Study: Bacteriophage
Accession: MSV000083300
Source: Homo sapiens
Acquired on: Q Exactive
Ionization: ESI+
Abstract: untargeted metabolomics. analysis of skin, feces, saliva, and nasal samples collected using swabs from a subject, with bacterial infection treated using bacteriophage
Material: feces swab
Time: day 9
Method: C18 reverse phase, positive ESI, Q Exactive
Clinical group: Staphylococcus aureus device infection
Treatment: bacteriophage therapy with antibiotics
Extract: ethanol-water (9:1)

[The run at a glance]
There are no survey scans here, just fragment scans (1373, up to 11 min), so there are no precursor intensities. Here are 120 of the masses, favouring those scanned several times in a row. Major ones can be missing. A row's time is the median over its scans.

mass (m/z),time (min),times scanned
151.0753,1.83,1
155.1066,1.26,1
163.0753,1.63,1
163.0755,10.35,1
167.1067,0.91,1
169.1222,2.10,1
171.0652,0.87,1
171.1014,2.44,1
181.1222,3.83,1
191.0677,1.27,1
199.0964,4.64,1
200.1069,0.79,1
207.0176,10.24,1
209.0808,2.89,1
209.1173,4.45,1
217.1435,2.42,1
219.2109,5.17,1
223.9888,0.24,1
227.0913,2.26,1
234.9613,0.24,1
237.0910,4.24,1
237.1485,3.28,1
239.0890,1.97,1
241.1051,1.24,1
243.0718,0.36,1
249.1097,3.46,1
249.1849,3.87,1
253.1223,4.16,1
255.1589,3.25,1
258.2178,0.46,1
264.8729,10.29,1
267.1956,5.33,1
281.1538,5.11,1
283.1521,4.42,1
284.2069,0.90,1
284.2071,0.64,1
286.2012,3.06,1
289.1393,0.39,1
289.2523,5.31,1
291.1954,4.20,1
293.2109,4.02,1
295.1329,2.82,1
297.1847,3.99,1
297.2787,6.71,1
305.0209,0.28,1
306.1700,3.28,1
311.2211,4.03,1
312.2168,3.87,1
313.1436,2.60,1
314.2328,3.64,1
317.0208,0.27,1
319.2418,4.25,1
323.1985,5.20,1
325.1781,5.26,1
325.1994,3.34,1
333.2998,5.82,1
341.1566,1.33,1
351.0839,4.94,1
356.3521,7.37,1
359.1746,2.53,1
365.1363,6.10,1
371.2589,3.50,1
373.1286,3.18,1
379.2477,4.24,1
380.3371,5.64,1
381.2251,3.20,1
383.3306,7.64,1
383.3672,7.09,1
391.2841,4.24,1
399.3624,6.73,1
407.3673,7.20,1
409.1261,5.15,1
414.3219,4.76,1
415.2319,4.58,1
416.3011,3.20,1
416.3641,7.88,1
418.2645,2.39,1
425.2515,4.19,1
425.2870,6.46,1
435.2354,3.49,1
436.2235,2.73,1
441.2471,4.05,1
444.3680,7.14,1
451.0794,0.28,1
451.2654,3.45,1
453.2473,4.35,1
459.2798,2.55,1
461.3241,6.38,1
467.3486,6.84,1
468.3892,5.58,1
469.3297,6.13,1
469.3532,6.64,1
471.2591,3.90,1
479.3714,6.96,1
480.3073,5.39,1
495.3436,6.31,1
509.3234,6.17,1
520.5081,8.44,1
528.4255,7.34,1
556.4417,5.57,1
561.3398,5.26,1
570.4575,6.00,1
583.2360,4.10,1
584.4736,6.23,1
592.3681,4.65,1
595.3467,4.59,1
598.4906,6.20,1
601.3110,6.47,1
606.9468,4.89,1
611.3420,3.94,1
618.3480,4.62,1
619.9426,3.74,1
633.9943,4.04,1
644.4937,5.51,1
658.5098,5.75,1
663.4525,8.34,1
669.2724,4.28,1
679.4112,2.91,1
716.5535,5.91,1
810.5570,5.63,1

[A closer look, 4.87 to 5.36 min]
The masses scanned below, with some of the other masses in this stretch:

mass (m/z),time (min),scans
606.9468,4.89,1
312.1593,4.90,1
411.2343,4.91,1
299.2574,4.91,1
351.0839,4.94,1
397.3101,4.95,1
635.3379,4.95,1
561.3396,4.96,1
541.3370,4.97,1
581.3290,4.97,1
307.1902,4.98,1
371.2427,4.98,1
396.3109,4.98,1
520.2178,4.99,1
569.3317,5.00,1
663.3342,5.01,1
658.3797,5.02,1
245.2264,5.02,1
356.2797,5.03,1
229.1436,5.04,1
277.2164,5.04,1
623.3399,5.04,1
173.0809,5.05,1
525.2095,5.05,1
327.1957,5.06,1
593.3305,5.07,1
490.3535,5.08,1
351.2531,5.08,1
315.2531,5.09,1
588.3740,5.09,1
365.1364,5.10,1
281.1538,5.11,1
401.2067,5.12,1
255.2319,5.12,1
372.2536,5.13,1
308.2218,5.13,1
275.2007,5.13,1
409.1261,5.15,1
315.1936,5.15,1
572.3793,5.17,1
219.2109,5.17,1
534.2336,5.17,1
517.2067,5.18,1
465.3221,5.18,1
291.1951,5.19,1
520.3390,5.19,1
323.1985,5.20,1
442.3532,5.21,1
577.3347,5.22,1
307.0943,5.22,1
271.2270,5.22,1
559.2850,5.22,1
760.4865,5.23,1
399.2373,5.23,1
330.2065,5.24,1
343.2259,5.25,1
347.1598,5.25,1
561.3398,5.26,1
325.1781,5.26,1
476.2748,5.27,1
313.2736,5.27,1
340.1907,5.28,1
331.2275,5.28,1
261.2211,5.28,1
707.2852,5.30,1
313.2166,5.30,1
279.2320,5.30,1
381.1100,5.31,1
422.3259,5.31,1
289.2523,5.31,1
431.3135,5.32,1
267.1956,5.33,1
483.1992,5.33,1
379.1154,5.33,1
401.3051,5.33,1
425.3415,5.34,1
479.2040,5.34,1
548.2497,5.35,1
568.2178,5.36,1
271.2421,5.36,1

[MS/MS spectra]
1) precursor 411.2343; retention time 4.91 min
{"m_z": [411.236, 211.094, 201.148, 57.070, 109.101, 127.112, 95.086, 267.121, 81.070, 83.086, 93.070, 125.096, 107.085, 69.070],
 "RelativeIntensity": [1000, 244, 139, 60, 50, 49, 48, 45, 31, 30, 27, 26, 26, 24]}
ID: Tentative composition C20H36NaO7+.
Annotated peaks: 57.070 C4H9+; 69.070 C5H9+; 81.070 C6H9+; 83.086 C6H11+; 93.070 C7H9+; 95.086 C7H11+; 107.085 C8H11+; 109.101 C8H13+; 125.096 C8H13O+; 127.112 C8H15O+; 201.148 C11H21O3+; 211.094 C9H16NaO4+; 267.121 C12H20NaO5+; 411.236 C20H36NaO7+ (precursor)

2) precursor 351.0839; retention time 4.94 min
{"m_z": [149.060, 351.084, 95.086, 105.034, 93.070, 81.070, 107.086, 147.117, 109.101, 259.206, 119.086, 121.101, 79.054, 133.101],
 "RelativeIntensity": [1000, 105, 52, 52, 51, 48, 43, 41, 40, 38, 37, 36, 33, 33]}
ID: Tentative composition C18H16NaO6+. Confidence 0.57.
Annotated peaks: 81.070 C6H9+; 93.070 C7H9+; 95.086 C7H11+; 105.034 C7H5O+; 107.086 C8H11+; 149.060 C9H9O2+; 351.084 C18H16NaO6+ (precursor)

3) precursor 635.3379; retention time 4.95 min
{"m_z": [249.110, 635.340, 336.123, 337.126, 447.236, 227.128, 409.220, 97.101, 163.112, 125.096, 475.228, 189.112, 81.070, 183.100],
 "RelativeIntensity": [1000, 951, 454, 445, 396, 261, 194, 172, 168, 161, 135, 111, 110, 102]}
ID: Tentative composition C32H52NaO11+. Another ion of the same compound would help confirm this. Confidence 0.58.
Annotated peaks: 81.070 C6H9+; 97.101 C7H13+; 125.096 C8H13O+; 163.112 C11H15O+; 183.100 C8H16NaO3+; 189.112 C9H17O4+; 227.128 C12H19O4+; 249.110 C12H18NaO4+; 337.126 C15H22NaO7+; 409.220 C20H34NaO7+; 447.236 C23H36NaO7+; 635.340 C32H52NaO11+ (precursor)

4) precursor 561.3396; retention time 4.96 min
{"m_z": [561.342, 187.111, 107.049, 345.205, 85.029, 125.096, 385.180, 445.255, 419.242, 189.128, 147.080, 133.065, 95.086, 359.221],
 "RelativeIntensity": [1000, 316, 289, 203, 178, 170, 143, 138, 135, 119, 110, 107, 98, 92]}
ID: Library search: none. Candidate ion formulas, none certain: C30H50NaO8+ 0.31; C25H54O11P+ 0.18. Small ions: 147.080 C10H11O+, 125.096 C8H13O+, 107.049 C7H7O+, 95.086 C7H11+, 85.029 C4H5O2+.

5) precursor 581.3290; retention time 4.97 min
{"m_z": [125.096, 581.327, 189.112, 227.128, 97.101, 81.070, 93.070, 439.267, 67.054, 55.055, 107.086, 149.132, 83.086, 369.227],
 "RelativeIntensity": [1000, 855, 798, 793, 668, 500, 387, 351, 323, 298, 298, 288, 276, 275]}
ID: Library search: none. Candidate ion formulas, none certain: C26H49N2O12+ 0.13; C29H50NaO10+ 0.10. Small ions: 149.132 C11H17+, 125.096 C8H13O+, 107.086 C8H11+, 97.101 C7H13+, 93.070 C7H9+, 83.086 C6H11+, 81.070 C6H9+, 67.054 C5H7+.

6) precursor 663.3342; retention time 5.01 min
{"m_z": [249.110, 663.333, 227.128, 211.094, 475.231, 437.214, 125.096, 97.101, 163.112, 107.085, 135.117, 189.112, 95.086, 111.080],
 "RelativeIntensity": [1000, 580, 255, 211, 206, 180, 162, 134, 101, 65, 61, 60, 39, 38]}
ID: Tentative composition C33H52NaO12+. Another ion of the same compound would help confirm this. Confidence 0.68.
Annotated peaks: 97.101 C7H13+; 107.085 C8H11+; 125.096 C8H13O+; 135.117 C10H15+; 163.112 C11H15O+; 189.112 C9H17O4+; 211.094 C9H16NaO4+; 227.128 C12H19O4+; 249.110 C12H18NaO4+; 437.214 C21H34NaO8+; 475.231 C24H36NaO8+; 663.333 C33H52NaO12+ (precursor)

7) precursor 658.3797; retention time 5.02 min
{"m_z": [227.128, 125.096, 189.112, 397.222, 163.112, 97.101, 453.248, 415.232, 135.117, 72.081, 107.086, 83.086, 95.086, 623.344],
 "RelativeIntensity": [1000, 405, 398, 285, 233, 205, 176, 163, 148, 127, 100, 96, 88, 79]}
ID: Ion C33H56NO12+, likely [M+NH4]+ of C33H52O12; structure open. A better scan would help confirm this. Confidence 0.72.
Annotated peaks: 83.086 C6H11+; 95.086 C7H11+; 97.101 C7H13+; 107.086 C8H11+; 125.096 C8H13O+; 135.117 C10H15+; 163.112 C11H15O+; 189.112 C9H17O4+; 227.128 C12H19O4+; 397.222 C21H33O7+; 415.232 C21H35O8+; 453.248 C24H37O8+; 623.344 C33H51O11+

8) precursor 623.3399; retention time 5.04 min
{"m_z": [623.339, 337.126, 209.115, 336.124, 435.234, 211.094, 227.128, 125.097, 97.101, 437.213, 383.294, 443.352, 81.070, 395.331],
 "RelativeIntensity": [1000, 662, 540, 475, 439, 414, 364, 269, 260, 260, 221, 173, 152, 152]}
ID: Ion C31H52NaO11+, likely [M+Na]+ of C31H52O11; structure open. A better scan would help confirm this. Confidence 0.76.
Annotated peaks: 81.070 C6H9+; 97.101 C7H13+; 125.097 C8H13O+; 209.115 C10H18NaO3+; 211.094 C9H16NaO4+; 227.128 C12H19O4+; 337.126 C15H22NaO7+; 383.294 C26H39O2+; 395.331 C28H43O+; 435.234 C22H36NaO7+; 437.213 C21H34NaO8+; 443.352 C29H47O3+; 623.339 C31H52NaO11+ (precursor)

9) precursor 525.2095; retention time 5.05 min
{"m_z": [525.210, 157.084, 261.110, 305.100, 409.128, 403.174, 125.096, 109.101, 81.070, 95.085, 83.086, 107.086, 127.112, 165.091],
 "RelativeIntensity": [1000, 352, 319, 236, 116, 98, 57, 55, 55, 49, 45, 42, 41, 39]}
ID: Ion C27H34NaO9+, likely [M+Na]+ of C27H34O9; structure open. Confidence 0.88.
Annotated peaks: 81.070 C6H9+; 83.086 C6H11+; 95.085 C7H11+; 107.086 C8H11+; 109.101 C8H13+; 125.096 C8H13O+; 127.112 C8H15O+; 157.084 C6H14NaO3+; 165.091 C10H13O2+; 261.110 C13H18NaO4+; 305.100 C14H18NaO6+; 403.174 C20H28NaO7+; 525.210 C27H34NaO9+ (precursor)

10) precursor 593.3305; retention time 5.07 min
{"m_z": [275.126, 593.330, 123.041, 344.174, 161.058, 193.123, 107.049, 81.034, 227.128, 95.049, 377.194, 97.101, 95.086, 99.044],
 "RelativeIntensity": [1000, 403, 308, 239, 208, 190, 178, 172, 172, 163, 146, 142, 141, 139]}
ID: Ion C30H50NaO10+, likely [M+Na]+ of C30H50O10; structure open. Another ion of the same compound would help confirm this. Confidence 0.81.
Annotated peaks: 81.034 C5H5O+; 95.049 C6H7O+; 95.086 C7H11+; 97.101 C7H13+; 99.044 C5H7O2+; 107.049 C7H7O+; 123.041 C5H8NaO2+; 161.058 C8H10NaO2+; 193.123 C12H17O2+; 227.128 C12H19O4+; 275.126 C14H20NaO4+; 377.194 C19H30NaO6+; 593.330 C30H50NaO10+ (precursor)

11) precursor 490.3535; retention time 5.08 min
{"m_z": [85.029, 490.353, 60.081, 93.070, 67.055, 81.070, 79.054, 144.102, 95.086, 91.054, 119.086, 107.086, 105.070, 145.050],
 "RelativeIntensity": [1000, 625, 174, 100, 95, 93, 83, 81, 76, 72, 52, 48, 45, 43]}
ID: Tentatively the lipid CAR 22:5;O (C29H47NO5, [M+H]+). Confidence 0.51.
Annotated peaks: 60.081 C3H10N+; 67.055 C5H7+; 79.054 C6H7+; 81.070 C6H9+; 85.029 C4H5O2+; 91.054 C7H7+; 93.070 C7H9+; 95.086 C7H11+; 105.070 C8H9+; 107.086 C8H11+; 119.086 C9H11+; 144.102 C7H14NO2+; 145.050 C6H9O4+; 490.353 C29H48NO5+ (precursor)

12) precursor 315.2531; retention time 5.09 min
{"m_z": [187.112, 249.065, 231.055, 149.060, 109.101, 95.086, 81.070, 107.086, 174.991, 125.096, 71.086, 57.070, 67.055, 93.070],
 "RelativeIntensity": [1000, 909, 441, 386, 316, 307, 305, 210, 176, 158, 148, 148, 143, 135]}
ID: Tentative composition C18H35O4+. A better scan would help confirm this.

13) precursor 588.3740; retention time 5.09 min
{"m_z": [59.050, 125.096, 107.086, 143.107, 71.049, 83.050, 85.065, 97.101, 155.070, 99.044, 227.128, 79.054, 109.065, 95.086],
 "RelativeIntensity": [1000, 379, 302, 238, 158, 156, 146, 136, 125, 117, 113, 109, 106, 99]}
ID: Comes out with scan 10, and the two masses fit one molecule, C30H50O10, as [M+Na]+ there and [M+NH4]+ here. That would make the ion C30H54NO10+.
Annotated peaks: 59.050 C3H7O+; 71.049 C4H7O+; 79.054 C6H7+; 83.050 C5H7O+; 85.065 C5H9O+; 95.086 C7H11+; 97.101 C7H13+; 99.044 C5H7O2+; 107.086 C8H11+; 109.065 C7H9O+; 125.096 C8H13O+; 143.107 C8H15O2+; 155.070 C8H11O3+; 227.128 C12H19O4+

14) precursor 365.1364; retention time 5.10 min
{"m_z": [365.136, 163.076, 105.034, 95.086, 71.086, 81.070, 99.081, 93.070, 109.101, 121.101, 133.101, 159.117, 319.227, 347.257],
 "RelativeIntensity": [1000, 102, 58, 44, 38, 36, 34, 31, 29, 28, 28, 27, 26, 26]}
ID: Tentative composition C20H22NaO5+. Another ion of the same compound would help confirm this. Confidence 0.62.
Annotated peaks: 71.086 C5H11+; 81.070 C6H9+; 93.070 C7H9+; 95.086 C7H11+; 99.081 C6H11O+; 105.034 C7H5O+; 109.101 C8H13+; 121.101 C9H13+; 133.101 C10H13+; 159.117 C12H15+; 163.076 C10H11O2+; 365.136 C20H22NaO5+ (precursor)

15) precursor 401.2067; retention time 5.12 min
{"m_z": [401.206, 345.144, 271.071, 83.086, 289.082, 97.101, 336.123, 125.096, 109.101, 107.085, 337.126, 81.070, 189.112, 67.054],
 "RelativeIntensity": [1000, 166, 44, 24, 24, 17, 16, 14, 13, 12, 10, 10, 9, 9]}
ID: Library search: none. Candidate ion formulas, none certain: C22H29N2O5+ 0.44. Mass differences fit C4H8 to 345.144. Small ions: 125.096 C8H13O+, 109.101 C8H13+, 107.085 C8H11+, 97.101 C7H13+, 83.086 C6H11+, 81.070 C6H9+, 67.054 C5H7+.

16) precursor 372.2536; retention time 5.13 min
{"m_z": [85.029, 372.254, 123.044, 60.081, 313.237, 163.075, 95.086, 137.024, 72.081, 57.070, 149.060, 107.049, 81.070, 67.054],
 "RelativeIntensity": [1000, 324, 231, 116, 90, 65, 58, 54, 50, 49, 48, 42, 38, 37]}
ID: Ion C23H34NO3+, likely [M+H]+ of C23H33NO3; structure open. Confidence 0.89.
Annotated peaks: 57.070 C4H9+; 60.081 C3H10N+; 72.081 C4H10N+; 85.029 C4H5O2+; 95.086 C7H11+; 107.049 C7H7O+; 123.044 C7H7O2+; 137.024 C7H5O3+; 149.060 C9H9O2+; 163.075 C10H11O2+; 372.254 C23H34NO3+ (precursor)
Structure candidates for C23H33NO3 [M+H]+, most likely first: 0.21 CC(C)CNC(=O)C=CC=CCCCCCCC=Cc1ccc(O)c(O)c1 (in silico); 0.79 something else

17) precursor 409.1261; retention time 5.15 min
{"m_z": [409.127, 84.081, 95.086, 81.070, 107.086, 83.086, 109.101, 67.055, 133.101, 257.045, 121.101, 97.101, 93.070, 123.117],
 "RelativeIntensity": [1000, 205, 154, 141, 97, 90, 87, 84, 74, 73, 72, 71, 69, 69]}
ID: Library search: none. No confident formula. Small ions: 133.101 C10H13+, 123.117 C9H15+, 121.101 C9H13+, 109.101 C8H13+, 107.086 C8H11+, 97.101 C7H13+, 95.086 C7H11+, 93.070 C7H9+, 84.081 C5H10N+, 83.086 C6H11+, 81.070 C6H9+, 67.055 C5H7+. Often a marker: 84.081 (lysine or pipecolate immonium); isomers are possible.

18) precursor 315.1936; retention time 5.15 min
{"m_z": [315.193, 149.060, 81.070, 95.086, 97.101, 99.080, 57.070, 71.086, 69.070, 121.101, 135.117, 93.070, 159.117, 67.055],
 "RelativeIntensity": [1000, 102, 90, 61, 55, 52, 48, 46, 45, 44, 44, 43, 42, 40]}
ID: Tentative composition C18H28NaO3+. Another ion of the same compound would help confirm this. Confidence 0.71.
Annotated peaks: 57.070 C4H9+; 67.055 C5H7+; 69.070 C5H9+; 71.086 C5H11+; 81.070 C6H9+; 93.070 C7H9+; 95.086 C7H11+; 97.101 C7H13+; 99.080 C6H11O+; 121.101 C9H13+; 135.117 C10H15+; 149.060 C9H9O2+; 159.117 C12H15+; 315.193 C18H28NaO3+ (precursor)

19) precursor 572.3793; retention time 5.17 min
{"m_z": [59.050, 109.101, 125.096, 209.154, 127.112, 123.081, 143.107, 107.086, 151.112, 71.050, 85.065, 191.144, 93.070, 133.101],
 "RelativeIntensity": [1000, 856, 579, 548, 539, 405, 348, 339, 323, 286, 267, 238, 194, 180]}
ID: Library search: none. Candidate ion formulas, none certain: C30H54NO9+ 0.82. If C30H54NO9+: assigned ions: 209.154 C13H21O2+, 191.144 C13H19O+, 151.112 C10H15O+, 143.107 C8H15O2+, 133.101 C10H13+, 127.112 C8H15O+, 125.096 C8H13O+, 123.081 C8H11O+, 109.101 C8H13+, 107.086 C8H11+, 93.070 C7H9+, 85.065 C5H9O+, 71.050 C4H7O+, 59.050 C3H7O+.

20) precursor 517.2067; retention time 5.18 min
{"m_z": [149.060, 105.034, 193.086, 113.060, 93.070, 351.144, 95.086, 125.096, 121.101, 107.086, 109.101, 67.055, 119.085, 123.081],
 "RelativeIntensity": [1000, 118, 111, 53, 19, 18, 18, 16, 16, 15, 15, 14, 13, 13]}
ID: Tentative composition C27H33O10+. Confidence 0.90.
Annotated peaks: 105.034 C7H5O+; 113.060 C6H9O2+; 149.060 C9H9O2+; 193.086 C11H13O3+

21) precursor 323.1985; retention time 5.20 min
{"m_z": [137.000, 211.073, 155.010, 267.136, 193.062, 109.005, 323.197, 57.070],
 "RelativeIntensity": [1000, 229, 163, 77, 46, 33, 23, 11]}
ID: Likely butyl 3-dibutoxyphosphorylpropanoate, CCCCOC(=O)CCP(=O)(OCCCC)OCCCC (C15H31O5P, [M+H]+). Confidence 0.73. Likely class: Organic phosphonic acids and derivatives.
Annotated peaks: 137.000 C3H6O4P+; 155.010 C3H8O5P+; 193.062 C7H14O4P+; 211.073 C7H16O5P+; 267.136 C11H24O5P+; 323.197 C15H32O5P+ (precursor)
Structure candidates for C15H31O5P [M+H]+, most likely first: 0.73 butyl 3-dibutoxyphosphorylpropanoate, CCCCOC(=O)CCP(=O)(OCCCC)OCCCC; 0.27 something else

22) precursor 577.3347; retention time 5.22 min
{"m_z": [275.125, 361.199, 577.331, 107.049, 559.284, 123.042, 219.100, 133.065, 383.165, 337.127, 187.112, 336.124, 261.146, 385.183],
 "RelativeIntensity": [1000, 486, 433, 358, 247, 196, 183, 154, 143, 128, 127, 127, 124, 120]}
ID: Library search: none. No confident formula. Small ions: 107.049 C7H7O+.

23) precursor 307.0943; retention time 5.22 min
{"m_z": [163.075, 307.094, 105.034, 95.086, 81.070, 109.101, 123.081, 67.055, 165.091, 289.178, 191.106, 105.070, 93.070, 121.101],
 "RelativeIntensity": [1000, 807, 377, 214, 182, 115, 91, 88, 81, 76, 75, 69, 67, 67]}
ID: Ion C17H16NaO4+, likely [M+Na]+ of C17H16O4; structure open. Confidence 0.89.
Annotated peaks: 67.055 C5H7+; 81.070 C6H9+; 93.070 C7H9+; 95.086 C7H11+; 105.034 C7H5O+; 105.070 C8H9+; 121.101 C9H13+; 123.081 C8H11O+; 163.075 C10H11O2+; 165.091 C10H13O2+; 307.094 C17H16NaO4+ (precursor)
Structure candidates for C17H16O4 [M+Na]+, most likely first: 0.47 CC(COC(=O)c1ccccc1)OC(=O)c1ccccc1; 0.14 3-benzoyloxypropyl benzoate, O=C(OCCCOC(=O)c1ccccc1)c1ccccc1; 0.39 something else

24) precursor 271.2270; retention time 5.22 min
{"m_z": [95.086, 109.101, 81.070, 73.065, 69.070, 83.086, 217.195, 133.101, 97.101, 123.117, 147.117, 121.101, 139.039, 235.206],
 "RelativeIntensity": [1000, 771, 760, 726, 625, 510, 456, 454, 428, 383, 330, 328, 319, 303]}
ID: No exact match. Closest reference: Nephrosteranic acid, CCCCCCCCCCCC1OC(=O)C(C)C1C(=O)O ([M+H]+ 299.2217), shifted by -27.9949 (-CO). Likely C16H30O3, observed as [M+H]+. Treat the relationship as a lead only.
Annotated peaks: 69.070 C5H9+; 81.070 C6H9+; 83.086 C6H11+; 95.086 C7H11+; 97.101 C7H13+; 109.101 C8H13+; 121.101 C9H13+; 123.117 C9H15+; 133.101 C10H13+; 147.117 C11H15+; 217.195 C16H25+; 235.206 C16H27O+

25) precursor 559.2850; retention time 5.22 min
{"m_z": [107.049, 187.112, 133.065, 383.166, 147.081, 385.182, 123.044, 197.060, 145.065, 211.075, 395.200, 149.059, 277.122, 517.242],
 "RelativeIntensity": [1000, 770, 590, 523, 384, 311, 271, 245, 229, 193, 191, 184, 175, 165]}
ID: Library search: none. No confident formula. Small ions: 123.044 C7H7O2+, 107.049 C7H7O+.

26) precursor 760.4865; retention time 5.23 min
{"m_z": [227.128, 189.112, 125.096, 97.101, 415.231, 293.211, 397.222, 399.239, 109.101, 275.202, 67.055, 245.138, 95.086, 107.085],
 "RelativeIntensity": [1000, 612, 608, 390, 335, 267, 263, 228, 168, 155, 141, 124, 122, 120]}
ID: Tentative composition C39H70NO13+. Confidence 0.88.
Annotated peaks: 67.055 C5H7+; 95.086 C7H11+; 97.101 C7H13+; 107.085 C8H11+; 109.101 C8H13+; 125.096 C8H13O+; 189.112 C9H17O4+; 227.128 C12H19O4+; 245.138 C12H21O5+; 293.211 C18H29O3+; 397.222 C21H33O7+; 399.239 C24H33NO4+•; 415.231 C31H29N+•

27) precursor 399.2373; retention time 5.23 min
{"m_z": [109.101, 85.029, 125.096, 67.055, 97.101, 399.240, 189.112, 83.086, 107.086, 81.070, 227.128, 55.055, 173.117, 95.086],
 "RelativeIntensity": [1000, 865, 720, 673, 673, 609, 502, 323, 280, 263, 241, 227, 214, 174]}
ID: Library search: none. No confident formula. Small ions: 173.117 C9H17O3+, 125.096 C8H13O+, 109.101 C8H13+, 107.086 C8H11+, 97.101 C7H13+, 95.086 C7H11+, 85.029 C4H5O2+, 83.086 C6H11+, 81.070 C6H9+, 67.055 C5H7+, 55.055 C4H7+.

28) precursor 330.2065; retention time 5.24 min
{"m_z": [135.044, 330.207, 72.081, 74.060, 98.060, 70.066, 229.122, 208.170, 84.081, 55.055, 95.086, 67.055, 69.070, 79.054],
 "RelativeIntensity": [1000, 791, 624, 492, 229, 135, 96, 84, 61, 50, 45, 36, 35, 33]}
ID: Tentatively Piperamide-C9:1, O=C(CCCCCCC=Cc1ccc2c(c1)OCO2)N1CCCC1 (C20H27NO3, [M+H]+). Confidence 0.64. Likely class: Benzodioxoles.
Annotated peaks: 55.055 C4H7+; 70.066 C4H8N+; 72.081 C4H10N+; 74.060 C3H8NO+; 84.081 C5H10N+; 95.086 C7H11+; 98.060 C5H8NO+; 135.044 C8H7O2+; 208.170 C13H22NO+; 229.122 C15H17O2+; 330.207 C20H28NO3+ (precursor)
Structure candidates for C20H27NO3 [M+H]+, most likely first: 0.64 Piperamide-C9:1, O=C(CCCCCCC=Cc1ccc2c(c1)OCO2)N1CCCC1; 0.36 something else

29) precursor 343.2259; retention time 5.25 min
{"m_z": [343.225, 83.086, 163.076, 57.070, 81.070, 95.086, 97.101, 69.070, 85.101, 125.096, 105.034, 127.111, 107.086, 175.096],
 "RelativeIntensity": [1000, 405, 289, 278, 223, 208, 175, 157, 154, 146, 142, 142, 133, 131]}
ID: Formula only (level 4): ion C22H31O3+; adduct uncertain.
Annotated peaks: 57.070 C4H9+; 69.070 C5H9+; 81.070 C6H9+; 83.086 C6H11+; 85.101 C6H13+; 95.086 C7H11+; 97.101 C7H13+; 105.034 C7H5O+; 107.086 C8H11+; 125.096 C8H13O+; 127.111 C8H15O+; 163.076 C10H11O2+; 343.225 C22H31O3+ (precursor)

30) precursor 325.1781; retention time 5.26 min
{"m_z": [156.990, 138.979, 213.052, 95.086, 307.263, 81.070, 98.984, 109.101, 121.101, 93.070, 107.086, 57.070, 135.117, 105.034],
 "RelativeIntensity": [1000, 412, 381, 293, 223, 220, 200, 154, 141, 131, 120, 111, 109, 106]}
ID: Likely metal adduct ion. Confidence 0.69.

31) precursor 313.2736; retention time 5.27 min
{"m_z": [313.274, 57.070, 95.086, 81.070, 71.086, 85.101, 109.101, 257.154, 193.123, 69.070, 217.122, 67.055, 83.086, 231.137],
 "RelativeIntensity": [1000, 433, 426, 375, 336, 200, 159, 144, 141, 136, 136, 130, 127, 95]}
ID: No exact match. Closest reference: MG 22:0 ([M+H-H2O]+ 397.3676), shifted by -84.0939 (-C6H12). That gives C19H37O3+. The formula is firmer than the structure.
Annotated peaks: 57.070 C4H9+; 67.055 C5H7+; 69.070 C5H9+; 71.086 C5H11+; 81.070 C6H9+; 83.086 C6H11+; 85.101 C6H13+; 95.086 C7H11+; 109.101 C8H13+; 313.274 C19H37O3+ (precursor)

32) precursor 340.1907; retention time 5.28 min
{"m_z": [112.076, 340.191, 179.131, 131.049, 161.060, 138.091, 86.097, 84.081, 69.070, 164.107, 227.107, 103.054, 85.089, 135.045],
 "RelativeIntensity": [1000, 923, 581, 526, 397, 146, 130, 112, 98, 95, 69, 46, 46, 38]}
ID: Ion formula C21H26NO3+; adduct and structure open. Confidence 0.99. Likely class: Benzodioxoles.
Annotated peaks: 69.070 C5H9+; 84.081 C5H10N+; 86.097 C5H12N+; 103.054 C8H7+; 112.076 C6H10NO+; 131.049 C9H7O+; 138.091 C8H12NO+; 161.060 C10H9O2+; 164.107 C10H14NO+; 179.131 C11H17NO+•; 227.107 C15H15O2+; 340.191 C21H26NO3+ (precursor)

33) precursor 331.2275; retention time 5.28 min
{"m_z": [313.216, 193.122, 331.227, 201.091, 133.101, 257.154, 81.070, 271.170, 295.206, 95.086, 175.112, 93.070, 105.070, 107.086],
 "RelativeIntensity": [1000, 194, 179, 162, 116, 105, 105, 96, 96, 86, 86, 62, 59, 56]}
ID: Tentatively 11-Hydroxy-THC, CCCCCc1cc(O)c2c(c1)OC(C)(C)C1CCC(CO)=CC21 or a related isomer (C21H30O3, [M+H]+). Confidence 0.69.
Annotated peaks: 81.070 C6H9+; 93.070 C7H9+; 95.086 C7H11+; 105.070 C8H9+; 107.086 C8H11+; 133.101 C10H13+; 175.112 C12H15O+; 193.122 C12H17O2+; 201.091 C13H13O2+; 257.154 C17H21O2+; 271.170 C18H23O2+; 295.206 C21H27O+; 313.216 C21H29O2+; 331.227 C21H31O3+ (precursor)
Structure candidates for C21H30O3 [M+H]+, most likely first: 0.37 11-Hydroxy-THC, CCCCCc1cc(O)c2c(c1)OC(C)(C)C1CCC(CO)=CC21; 0.18 7-Hydroxycannabidiol, C=C(C)C1CCC(CO)=CC1c1c(O)cc(CCCCC)cc1O; 0.11 8-Hydroxy-delta-9-THC, CCCCCc1cc(O)c2c(c1)OC(C)(C)C1CC(O)C(C)=CC21; 0.09 6beta-hydroxycannabidiol, C=C(C)C1CC(O)C(C)=CC1c1c(O)cc(CCCCC)cc1O; 0.04 CCCCCc1cc(O)c2c(c1)OC(C)(C)C1CC=C(C)C(O)C21; 0.21 something else

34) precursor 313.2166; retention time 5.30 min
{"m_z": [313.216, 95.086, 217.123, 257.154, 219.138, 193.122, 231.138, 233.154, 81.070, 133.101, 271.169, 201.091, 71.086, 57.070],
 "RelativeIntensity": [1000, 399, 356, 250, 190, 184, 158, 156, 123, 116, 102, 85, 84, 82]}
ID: Appears at about the same time as scan 33, and the two masses fit one molecule, C21H30O3, as [M+H]+ there and [M+H-H2O]+ here. The ion is then C21H29O2+.
Annotated peaks: 57.070 C4H9+; 71.086 C5H11+; 81.070 C6H9+; 95.086 C7H11+; 133.101 C10H13+; 193.122 C12H17O2+; 201.091 C13H13O2+; 217.123 C14H17O2+; 219.138 C14H19O2+; 231.138 C15H19O2+; 233.154 C15H21O2+; 257.154 C17H21O2+; 271.169 C18H23O2+; 313.216 C21H29O2+ (precursor)

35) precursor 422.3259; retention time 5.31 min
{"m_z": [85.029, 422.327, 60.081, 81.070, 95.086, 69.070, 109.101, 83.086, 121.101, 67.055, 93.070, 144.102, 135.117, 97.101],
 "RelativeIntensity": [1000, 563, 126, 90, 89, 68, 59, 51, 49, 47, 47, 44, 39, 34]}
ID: [M+H]+ of CAR 18:3, C25H43NO4 (rule-based lipid annotation). Double-bond position and branching are not determined.
Annotated peaks: 60.081 C3H10N+; 67.055 C5H7+; 69.070 C5H9+; 81.070 C6H9+; 83.086 C6H11+; 85.029 C4H5O2+; 93.070 C7H9+; 95.086 C7H11+; 109.101 C8H13+; 121.101 C9H13+; 144.102 C7H14NO2+; 422.327 C25H44NO4+ (precursor)

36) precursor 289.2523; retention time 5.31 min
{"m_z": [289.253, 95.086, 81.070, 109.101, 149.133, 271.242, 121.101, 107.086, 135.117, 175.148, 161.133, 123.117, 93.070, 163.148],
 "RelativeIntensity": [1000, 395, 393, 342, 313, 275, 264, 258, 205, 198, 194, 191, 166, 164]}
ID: Ion formula C20H33O+; adduct and structure open. Confidence 1.00.
Annotated peaks: 81.070 C6H9+; 93.070 C7H9+; 95.086 C7H11+; 107.086 C8H11+; 109.101 C8H13+; 121.101 C9H13+; 123.117 C9H15+; 135.117 C10H15+; 149.133 C11H17+; 161.133 C12H17+; 163.148 C12H19+; 175.148 C13H19+; 271.242 C20H31+; 289.253 C20H33O+ (precursor)

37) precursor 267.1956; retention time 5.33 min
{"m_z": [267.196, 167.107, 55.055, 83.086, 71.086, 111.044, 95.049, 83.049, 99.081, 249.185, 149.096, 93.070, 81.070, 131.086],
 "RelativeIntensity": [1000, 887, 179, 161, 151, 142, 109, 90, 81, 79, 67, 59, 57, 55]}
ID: Ion formula C16H27O3+; adduct and structure open. Confidence 1.00.
Annotated peaks: 55.055 C4H7+; 71.086 C5H11+; 81.070 C6H9+; 83.049 C5H7O+; 83.086 C6H11+; 93.070 C7H9+; 95.049 C6H7O+; 99.081 C6H11O+; 111.044 C6H7O2+; 131.086 C10H11+; 149.096 C10H13O+; 167.107 C10H15O2+; 249.185 C16H25O2+; 267.196 C16H27O3+ (precursor)

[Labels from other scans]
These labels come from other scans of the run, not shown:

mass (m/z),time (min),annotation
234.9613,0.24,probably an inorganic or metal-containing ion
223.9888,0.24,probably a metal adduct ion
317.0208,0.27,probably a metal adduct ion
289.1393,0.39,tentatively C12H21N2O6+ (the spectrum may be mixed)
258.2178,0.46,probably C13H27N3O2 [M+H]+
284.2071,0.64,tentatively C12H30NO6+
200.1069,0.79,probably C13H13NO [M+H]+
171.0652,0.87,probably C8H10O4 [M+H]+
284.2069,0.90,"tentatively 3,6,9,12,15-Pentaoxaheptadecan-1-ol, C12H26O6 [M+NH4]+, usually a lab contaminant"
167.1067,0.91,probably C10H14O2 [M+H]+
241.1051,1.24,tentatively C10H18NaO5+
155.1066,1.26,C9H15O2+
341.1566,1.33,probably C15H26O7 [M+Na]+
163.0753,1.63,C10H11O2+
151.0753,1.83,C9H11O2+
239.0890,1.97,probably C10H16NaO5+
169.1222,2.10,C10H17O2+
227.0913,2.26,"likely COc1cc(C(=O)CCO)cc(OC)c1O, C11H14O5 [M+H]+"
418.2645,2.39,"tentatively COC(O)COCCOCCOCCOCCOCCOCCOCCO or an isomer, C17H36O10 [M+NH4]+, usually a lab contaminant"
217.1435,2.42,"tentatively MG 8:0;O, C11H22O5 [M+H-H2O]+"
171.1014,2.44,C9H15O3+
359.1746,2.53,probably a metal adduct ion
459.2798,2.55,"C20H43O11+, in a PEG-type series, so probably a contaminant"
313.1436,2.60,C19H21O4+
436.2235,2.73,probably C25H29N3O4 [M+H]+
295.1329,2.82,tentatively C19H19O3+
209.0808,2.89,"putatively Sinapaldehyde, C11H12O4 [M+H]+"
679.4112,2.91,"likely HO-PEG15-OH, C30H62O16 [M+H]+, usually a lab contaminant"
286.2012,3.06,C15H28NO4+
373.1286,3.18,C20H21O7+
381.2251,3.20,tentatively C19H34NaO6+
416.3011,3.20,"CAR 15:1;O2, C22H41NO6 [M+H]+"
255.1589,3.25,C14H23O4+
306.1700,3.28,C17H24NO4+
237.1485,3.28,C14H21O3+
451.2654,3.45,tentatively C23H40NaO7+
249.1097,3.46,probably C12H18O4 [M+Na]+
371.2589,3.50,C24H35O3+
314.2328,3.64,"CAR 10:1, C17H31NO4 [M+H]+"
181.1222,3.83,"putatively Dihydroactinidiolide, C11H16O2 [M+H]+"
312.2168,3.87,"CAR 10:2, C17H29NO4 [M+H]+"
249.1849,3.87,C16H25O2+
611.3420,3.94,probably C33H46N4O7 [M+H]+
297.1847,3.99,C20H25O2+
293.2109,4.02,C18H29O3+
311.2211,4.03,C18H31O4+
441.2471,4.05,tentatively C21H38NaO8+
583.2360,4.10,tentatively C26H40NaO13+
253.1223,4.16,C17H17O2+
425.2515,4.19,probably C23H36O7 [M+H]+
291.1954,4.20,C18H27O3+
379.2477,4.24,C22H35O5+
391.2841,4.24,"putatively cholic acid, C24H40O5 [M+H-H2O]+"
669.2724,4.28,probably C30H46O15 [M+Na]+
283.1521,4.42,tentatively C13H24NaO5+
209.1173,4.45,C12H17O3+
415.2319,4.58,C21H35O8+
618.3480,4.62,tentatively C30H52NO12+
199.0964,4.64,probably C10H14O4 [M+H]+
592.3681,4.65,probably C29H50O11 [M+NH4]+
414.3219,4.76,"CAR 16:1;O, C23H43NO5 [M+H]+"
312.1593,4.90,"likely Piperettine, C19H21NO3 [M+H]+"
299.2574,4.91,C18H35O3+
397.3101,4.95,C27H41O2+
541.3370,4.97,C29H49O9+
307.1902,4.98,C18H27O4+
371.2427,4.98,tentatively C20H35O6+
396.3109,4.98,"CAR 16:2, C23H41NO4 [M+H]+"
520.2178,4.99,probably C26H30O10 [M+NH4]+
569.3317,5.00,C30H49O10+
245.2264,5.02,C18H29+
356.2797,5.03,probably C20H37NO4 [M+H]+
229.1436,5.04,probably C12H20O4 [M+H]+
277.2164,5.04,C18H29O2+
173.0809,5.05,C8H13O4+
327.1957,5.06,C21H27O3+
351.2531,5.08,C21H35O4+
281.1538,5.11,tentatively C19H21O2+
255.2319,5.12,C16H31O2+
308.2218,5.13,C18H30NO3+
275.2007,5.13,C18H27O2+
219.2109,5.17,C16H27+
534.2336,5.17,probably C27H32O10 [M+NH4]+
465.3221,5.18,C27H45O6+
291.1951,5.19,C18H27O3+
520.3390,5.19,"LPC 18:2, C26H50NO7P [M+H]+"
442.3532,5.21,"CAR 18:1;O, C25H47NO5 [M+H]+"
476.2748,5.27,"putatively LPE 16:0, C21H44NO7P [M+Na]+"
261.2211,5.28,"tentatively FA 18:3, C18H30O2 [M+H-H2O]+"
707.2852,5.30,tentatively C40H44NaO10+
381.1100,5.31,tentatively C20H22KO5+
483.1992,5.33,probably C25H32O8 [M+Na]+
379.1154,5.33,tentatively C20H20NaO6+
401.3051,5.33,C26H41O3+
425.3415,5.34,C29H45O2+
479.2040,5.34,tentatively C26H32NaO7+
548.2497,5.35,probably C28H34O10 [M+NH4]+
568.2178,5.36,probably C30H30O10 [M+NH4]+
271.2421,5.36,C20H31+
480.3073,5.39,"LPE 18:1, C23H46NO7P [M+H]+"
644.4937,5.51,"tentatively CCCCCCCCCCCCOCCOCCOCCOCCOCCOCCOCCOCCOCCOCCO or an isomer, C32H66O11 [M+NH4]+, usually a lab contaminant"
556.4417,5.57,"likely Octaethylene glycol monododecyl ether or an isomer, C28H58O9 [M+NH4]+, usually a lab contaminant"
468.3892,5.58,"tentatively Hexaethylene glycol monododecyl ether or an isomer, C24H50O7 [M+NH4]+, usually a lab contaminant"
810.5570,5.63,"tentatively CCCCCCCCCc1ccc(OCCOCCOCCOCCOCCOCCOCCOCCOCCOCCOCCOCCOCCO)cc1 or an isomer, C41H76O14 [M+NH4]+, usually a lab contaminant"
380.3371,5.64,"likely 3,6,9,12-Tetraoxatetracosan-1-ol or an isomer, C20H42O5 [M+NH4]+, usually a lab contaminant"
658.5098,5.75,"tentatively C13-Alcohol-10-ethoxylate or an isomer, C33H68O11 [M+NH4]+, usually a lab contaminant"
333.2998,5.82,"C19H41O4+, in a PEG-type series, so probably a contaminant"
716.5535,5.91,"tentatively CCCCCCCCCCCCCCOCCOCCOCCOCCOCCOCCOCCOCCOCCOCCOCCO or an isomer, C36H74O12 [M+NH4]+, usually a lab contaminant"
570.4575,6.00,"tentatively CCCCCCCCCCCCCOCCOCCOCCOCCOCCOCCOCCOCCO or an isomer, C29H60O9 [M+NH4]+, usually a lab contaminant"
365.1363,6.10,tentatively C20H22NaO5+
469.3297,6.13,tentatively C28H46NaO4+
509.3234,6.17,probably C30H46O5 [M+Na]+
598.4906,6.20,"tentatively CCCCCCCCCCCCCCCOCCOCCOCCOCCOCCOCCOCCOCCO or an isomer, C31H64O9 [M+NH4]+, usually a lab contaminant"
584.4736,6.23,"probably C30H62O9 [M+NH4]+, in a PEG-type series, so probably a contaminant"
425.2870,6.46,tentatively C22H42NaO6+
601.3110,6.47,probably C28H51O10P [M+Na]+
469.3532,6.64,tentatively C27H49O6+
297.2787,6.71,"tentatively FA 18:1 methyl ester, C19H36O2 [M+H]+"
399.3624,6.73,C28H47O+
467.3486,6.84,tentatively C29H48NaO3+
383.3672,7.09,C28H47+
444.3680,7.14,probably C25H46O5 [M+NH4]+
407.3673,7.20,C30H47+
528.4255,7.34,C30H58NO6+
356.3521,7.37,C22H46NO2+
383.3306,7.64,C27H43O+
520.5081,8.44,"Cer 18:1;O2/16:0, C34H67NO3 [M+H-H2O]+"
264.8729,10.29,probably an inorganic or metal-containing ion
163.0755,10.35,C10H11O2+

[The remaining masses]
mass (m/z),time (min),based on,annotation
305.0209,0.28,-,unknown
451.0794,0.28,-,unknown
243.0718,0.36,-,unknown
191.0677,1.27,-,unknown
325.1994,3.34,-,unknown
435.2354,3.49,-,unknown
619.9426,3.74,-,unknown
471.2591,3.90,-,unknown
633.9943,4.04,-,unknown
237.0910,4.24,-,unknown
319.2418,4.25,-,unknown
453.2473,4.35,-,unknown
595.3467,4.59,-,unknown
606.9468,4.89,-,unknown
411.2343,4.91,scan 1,tentatively C20H36NaO7+
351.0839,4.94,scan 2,tentatively C18H16NaO6+
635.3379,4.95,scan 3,tentatively C32H52NaO11+
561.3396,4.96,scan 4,unknown
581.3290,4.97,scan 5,unknown
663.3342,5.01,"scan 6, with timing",probably [M+Na]+ of the molecule that gives 658.3797 (C33H52O12)
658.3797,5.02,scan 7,probably C33H52O12 [M+NH4]+
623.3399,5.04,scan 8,probably C31H52O11 [M+Na]+
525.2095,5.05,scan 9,probably C27H34O9 [M+Na]+
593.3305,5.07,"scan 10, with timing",probably [M+Na]+ of the molecule that gives 588.3740 (C30H50O10)
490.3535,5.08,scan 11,"tentatively CAR 22:5;O, C29H47NO5 [M+H]+"
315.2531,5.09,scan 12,tentatively C18H35O4+
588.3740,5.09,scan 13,probably C30H50O10 [M+NH4]+
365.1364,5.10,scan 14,tentatively C20H22NaO5+
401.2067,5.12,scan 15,unknown
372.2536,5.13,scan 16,probably C23H33NO3 [M+H]+
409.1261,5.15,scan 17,unknown
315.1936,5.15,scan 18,tentatively C18H28NaO3+
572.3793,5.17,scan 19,unknown
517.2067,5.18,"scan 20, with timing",probably [M+H]+ of the molecule that gives 534.2336 (C27H32O10)
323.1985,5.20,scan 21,"likely butyl 3-dibutoxyphosphorylpropanoate, C15H31O5P [M+H]+, usually a lab contaminant"
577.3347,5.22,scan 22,unknown
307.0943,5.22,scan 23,probably C17H16O4 [M+Na]+
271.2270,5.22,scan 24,probably C16H30O3 [M+H]+
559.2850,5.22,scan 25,unknown
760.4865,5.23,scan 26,tentatively C39H70NO13+
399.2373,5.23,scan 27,unknown
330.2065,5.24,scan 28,"tentatively Piperamide-C9:1, C20H27NO3 [M+H]+"
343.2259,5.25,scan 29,C22H31O3+
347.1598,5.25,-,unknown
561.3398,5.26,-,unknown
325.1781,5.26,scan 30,probably a metal adduct ion
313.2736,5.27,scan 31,C19H37O3+
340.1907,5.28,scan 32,C21H26NO3+
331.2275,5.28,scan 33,"tentatively 11-Hydroxy-THC or an isomer, C21H30O3 [M+H]+"
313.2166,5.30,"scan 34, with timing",probably [M+H-H2O]+ of the molecule that gives 331.2275 (tentatively 11-Hydroxy-THC or an isomer)
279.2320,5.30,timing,probably [M+H]+ of the molecule that gives 261.2211 (tentatively FA 18:3)
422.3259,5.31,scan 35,"CAR 18:3, C25H43NO4 [M+H]+"
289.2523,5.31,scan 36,C20H33O+
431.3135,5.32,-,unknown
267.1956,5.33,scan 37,C16H27O3+
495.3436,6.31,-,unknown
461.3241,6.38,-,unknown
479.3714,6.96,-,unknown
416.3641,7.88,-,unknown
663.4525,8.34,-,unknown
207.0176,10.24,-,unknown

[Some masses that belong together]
- At 5.02 min, 2 masses probably come from one molecule, C33H52O12: 658.3797 [M+NH4]+ and 663.3342 [M+Na]+.
- At 5.09 min, 2 masses probably come from one molecule, C30H50O10: 588.3740 [M+NH4]+ and 593.3305 [M+Na]+.
- At 5.17 min, 2 masses probably come from one molecule, C27H32O10: 534.2336 [M+NH4]+ and 517.2067 [M+H]+.
- At 5.28 min, 2 masses probably come from one molecule, tentatively 11-Hydroxy-THC or an isomer (C21H30O3): 331.2275 [M+H]+ and 313.2166 [M+H-H2O]+.
- At 5.28 min, 2 masses probably come from one molecule, tentatively FA 18:3 (C18H30O2): 261.2211 [M+H-H2O]+ and 279.2320 [M+H]+.